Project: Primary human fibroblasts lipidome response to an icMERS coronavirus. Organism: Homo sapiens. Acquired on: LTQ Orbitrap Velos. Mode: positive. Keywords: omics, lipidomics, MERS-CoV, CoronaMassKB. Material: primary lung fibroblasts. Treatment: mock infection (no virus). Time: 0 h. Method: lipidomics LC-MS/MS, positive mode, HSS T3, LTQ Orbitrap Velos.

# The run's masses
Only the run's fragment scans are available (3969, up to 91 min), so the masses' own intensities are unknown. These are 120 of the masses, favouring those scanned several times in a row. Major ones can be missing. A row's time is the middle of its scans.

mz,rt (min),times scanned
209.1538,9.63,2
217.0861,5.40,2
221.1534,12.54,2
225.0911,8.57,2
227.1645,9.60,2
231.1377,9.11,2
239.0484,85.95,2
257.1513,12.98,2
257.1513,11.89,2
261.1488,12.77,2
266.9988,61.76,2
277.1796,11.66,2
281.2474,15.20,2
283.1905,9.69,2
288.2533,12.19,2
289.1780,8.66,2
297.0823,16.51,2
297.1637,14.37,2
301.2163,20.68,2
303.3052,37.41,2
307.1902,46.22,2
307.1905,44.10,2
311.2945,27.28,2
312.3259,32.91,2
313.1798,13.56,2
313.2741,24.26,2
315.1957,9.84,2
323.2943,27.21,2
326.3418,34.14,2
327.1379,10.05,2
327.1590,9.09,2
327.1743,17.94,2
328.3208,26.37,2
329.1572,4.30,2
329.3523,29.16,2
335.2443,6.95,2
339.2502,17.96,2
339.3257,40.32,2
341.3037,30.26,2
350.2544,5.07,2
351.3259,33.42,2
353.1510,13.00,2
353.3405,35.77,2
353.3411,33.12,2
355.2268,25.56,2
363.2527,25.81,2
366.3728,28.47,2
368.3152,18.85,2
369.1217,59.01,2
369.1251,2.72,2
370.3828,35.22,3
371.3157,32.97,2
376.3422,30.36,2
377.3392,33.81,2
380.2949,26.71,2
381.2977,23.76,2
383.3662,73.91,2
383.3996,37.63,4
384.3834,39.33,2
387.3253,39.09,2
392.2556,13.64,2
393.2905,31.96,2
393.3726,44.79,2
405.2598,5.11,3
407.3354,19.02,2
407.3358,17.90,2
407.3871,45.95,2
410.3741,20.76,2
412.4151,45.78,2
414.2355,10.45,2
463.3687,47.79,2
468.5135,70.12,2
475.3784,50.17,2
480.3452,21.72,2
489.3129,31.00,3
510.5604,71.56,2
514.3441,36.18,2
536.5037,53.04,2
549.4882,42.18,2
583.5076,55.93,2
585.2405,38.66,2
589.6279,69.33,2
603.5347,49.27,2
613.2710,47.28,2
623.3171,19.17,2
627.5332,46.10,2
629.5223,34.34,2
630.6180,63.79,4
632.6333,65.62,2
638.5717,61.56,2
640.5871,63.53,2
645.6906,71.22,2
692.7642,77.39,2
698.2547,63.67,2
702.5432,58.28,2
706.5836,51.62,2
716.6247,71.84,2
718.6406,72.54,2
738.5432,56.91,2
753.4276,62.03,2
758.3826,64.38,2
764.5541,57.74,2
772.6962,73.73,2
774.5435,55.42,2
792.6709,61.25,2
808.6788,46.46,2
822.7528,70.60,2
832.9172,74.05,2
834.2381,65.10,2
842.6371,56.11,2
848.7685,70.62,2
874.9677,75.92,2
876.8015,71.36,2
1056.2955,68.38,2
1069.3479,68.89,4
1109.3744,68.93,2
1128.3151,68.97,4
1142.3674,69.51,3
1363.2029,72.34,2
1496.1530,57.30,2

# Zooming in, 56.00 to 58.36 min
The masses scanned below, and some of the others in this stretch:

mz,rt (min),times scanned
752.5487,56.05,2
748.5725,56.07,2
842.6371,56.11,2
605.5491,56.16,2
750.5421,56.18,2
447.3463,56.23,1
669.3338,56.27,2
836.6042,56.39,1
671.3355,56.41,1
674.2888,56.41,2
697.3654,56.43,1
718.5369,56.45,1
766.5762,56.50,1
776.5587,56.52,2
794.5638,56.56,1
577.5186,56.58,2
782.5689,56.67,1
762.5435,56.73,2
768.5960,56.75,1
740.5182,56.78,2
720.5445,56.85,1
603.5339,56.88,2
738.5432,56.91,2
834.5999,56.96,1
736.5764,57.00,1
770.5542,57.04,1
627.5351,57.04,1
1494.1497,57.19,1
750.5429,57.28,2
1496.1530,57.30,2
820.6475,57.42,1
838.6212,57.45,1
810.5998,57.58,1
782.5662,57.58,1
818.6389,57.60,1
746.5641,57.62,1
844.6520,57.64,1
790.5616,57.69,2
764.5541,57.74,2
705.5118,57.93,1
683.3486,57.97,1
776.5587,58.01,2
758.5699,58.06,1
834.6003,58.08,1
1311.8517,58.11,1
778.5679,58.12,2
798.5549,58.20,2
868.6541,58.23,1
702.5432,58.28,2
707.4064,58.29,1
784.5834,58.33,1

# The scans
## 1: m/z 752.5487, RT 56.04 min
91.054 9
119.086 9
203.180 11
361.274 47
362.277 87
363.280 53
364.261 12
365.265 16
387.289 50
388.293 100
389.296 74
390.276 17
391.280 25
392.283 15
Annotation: Ion formula probably C43H77NO7P+. The selected precursor is its M+2 isotope peak. (p = 0.73)

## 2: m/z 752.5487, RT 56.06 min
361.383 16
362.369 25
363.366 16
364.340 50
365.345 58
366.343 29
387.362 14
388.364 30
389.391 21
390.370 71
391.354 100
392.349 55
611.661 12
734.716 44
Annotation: Ion formula probably C43H77NO7P+. The selected precursor is its M+2 isotope peak.

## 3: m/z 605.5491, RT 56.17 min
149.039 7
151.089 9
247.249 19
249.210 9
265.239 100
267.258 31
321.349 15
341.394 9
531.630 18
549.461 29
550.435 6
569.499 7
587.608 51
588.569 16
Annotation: Composition C39H73O4+; not identified further. This scan alone may not settle the call.

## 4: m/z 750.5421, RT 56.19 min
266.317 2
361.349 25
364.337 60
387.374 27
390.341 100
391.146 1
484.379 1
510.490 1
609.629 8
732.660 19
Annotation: Composition C43H77NO7P+; not identified further. (p = 0.98) Likely class: Glycerophospholipids. This scan alone may not settle the call.

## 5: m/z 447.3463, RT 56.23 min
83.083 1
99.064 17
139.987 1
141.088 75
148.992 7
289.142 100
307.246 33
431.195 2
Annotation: Ion formula probably C28H47O4+. Much of the strong signal is not assigned to this ion.

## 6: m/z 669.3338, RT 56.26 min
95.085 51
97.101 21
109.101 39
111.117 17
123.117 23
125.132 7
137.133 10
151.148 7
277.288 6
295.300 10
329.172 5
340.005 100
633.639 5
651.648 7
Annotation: Small ions: 123.117 C9H15+, 111.117 C8H15+, 109.101 C8H13+, 97.101 C7H13+, 95.085 C7H11+.

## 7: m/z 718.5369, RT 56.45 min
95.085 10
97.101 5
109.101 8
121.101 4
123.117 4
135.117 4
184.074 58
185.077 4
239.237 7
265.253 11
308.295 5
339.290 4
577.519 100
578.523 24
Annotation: Composition C39H77NO8P+; not identified further. (p = 1.00) Likely class: Glycerophospholipids.

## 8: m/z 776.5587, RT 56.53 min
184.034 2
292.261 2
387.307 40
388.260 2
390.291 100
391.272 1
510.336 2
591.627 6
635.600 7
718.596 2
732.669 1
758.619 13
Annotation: Composition C45H79NO7P+; not identified further. (p = 0.97) Likely class: Glycerophospholipids. This scan alone may not settle the call.

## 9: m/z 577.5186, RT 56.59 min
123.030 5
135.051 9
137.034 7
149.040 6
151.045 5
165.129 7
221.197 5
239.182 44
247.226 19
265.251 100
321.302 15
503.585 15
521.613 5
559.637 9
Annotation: Ion formula probably C37H69O4+. This scan alone may not settle the call.

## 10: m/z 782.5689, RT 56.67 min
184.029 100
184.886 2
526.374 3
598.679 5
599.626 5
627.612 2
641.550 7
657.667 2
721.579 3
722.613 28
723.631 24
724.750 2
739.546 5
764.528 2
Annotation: Ion formula probably C44H81NO8P+. This scan alone may not settle the call.

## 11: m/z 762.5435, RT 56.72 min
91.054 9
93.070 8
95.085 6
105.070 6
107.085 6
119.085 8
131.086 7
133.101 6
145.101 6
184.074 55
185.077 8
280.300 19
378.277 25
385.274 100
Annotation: [M+H]+ of PC O-36:7, C44H76NO7P (rule-based lipid annotation).

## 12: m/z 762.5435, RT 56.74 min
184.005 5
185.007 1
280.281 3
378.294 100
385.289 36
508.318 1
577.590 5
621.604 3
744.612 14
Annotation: Composition C44H77NO7P+; not identified further. This scan alone may not settle the call.

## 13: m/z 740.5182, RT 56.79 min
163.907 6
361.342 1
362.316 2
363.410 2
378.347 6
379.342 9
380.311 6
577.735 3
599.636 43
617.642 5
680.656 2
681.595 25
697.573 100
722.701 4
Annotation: Composition C39H76NNaO8P+; not identified further. This scan alone may not settle the call. Much of the strong signal is not assigned to this ion.

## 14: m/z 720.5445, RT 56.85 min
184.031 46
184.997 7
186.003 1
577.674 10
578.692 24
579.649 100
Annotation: Ion formula probably C39H77NO8P+. The selected precursor is its M+2 isotope peak.

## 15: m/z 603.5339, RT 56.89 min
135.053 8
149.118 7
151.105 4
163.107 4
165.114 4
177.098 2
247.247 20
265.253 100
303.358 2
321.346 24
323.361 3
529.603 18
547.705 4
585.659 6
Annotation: Ion formula probably C39H71O4+. (p = 0.85)

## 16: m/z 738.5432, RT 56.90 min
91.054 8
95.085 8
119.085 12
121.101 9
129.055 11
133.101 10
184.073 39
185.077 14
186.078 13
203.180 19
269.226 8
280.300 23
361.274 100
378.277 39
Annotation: Composition C42H77NO7P+; not identified further. (p = 1.00) Likely class: Glycerophospholipids.

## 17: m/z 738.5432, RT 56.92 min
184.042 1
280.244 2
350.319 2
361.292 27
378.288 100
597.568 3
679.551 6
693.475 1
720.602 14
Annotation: Composition C42H77NO7P+; not identified further. (p = 0.98) Likely class: Glycerophospholipids. This scan alone may not settle the call.

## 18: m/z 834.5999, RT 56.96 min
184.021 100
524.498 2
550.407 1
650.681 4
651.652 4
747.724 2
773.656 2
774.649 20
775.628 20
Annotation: Ion formula probably C48H85NO8P+.

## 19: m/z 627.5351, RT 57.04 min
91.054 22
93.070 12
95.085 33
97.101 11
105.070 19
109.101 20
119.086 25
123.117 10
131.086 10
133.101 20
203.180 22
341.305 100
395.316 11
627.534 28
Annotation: Likely formula C41H72O5 ([M+H-H2O]+, ion C41H71O4+). (p = 0.95) Likely class: Glycerolipids.

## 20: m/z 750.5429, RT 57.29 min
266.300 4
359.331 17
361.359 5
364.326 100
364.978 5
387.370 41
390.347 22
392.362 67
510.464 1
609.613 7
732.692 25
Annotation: Composition C43H77NO7P+; not identified further. (p = 0.98) Likely class: Glycerophospholipids. This scan alone may not settle the call.

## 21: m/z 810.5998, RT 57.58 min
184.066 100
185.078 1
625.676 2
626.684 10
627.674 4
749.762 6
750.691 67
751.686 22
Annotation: Ion formula probably C46H85NO8P+.

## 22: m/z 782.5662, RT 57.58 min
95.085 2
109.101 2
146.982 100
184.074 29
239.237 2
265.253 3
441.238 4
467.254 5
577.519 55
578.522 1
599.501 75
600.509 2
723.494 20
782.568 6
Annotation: Lipid PC 34:1 (C42H82NO8P, [M+Na]+); chains and positions are not fixed. (p = 0.97)

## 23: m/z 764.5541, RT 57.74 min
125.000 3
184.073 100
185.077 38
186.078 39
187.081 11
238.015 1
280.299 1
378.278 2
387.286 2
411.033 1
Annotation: Ion formula probably C44H79NO7P+. (p = 0.61)

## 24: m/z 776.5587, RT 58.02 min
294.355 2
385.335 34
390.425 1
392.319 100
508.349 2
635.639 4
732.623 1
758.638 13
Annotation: Composition C45H79NO7P+; not identified further. (p = 0.94) Likely class: Glycerophospholipids. This scan alone may not settle the call.

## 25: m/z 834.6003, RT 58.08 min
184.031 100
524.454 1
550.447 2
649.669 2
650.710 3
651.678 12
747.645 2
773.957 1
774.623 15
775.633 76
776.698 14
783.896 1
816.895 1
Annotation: Likely the lipid PC 40:6 (C48H84NO8P, [M+H]+).

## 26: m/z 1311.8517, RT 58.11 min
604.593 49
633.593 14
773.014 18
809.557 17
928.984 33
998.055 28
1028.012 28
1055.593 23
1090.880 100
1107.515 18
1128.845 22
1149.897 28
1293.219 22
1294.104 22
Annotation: Ion formula probably C66H123N2O23+. Much of the strong signal is not assigned to this ion.

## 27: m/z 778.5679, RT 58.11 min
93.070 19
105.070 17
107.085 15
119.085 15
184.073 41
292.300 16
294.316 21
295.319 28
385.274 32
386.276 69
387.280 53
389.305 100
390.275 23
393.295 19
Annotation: Small ions: 119.085 C9H11+, 107.085 C8H11+, 105.070 C8H9+, 93.070 C7H9+.

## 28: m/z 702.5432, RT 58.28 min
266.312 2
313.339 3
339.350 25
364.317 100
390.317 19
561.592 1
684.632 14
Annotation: Composition C39H77NO7P+; not identified further. This scan alone may not settle the call. Much of the strong signal is not assigned to this ion.

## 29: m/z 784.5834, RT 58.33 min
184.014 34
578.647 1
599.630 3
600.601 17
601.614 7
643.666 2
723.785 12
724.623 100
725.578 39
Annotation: Ion formula probably C44H83NO8P+. This scan alone may not settle the call. Much of the strong signal is not assigned to this ion.

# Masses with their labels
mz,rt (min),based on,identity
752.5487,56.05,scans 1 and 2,perhaps an isotope peak of C43H77NO7P+
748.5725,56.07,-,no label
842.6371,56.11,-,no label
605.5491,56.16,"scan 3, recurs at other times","probably C39H73O4+ (perhaps background, or a peak's tail)"
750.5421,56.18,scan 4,probably C43H77NO7P+
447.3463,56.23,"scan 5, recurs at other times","tentatively C28H47O4+ (the spectrum may be mixed) (perhaps background, or a peak's tail)"
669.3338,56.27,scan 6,no label
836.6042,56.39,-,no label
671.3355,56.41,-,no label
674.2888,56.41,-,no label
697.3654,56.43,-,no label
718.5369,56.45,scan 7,C39H77NO8P+
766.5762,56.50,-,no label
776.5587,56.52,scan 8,probably C45H79NO7P+
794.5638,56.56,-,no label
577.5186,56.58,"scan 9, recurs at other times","tentatively C37H69O4+ (perhaps background, or a peak's tail)"
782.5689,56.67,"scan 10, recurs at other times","tentatively C44H81NO8P+ (perhaps background, or a peak's tail)"
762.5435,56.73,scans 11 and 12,"PC O-36:7, C44H76NO7P [M+H]+"
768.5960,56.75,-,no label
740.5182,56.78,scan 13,probably C39H76NNaO8P+ (the spectrum may be mixed)
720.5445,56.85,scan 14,perhaps an isotope peak of C39H77NO8P+
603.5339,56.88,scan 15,tentatively C39H71O4+
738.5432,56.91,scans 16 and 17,C42H77NO7P+
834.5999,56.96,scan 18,tentatively C48H85NO8P+
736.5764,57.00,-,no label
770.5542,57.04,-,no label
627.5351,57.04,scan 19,probably C41H72O5 [M+H-H2O]+
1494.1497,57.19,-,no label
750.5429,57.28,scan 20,probably C43H77NO7P+
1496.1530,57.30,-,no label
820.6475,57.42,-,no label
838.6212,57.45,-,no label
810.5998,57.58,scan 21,tentatively C46H85NO8P+
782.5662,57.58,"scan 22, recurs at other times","PC 34:1, C42H82NO8P [M+Na]+ (perhaps background, or a peak's tail)"
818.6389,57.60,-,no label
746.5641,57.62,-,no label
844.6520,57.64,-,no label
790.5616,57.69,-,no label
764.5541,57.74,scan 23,tentatively C44H79NO7P+
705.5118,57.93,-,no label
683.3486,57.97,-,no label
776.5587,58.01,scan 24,probably C45H79NO7P+
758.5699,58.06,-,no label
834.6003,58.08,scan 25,"likely PC 40:6, C48H84NO8P [M+H]+"
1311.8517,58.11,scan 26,tentatively C66H123N2O23+ (the spectrum may be mixed)
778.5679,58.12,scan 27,no label
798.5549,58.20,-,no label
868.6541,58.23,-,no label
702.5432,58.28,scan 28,probably C39H77NO7P+ (the spectrum may be mixed)
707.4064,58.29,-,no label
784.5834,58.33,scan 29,tentatively C44H83NO8P+ (the spectrum may be mixed)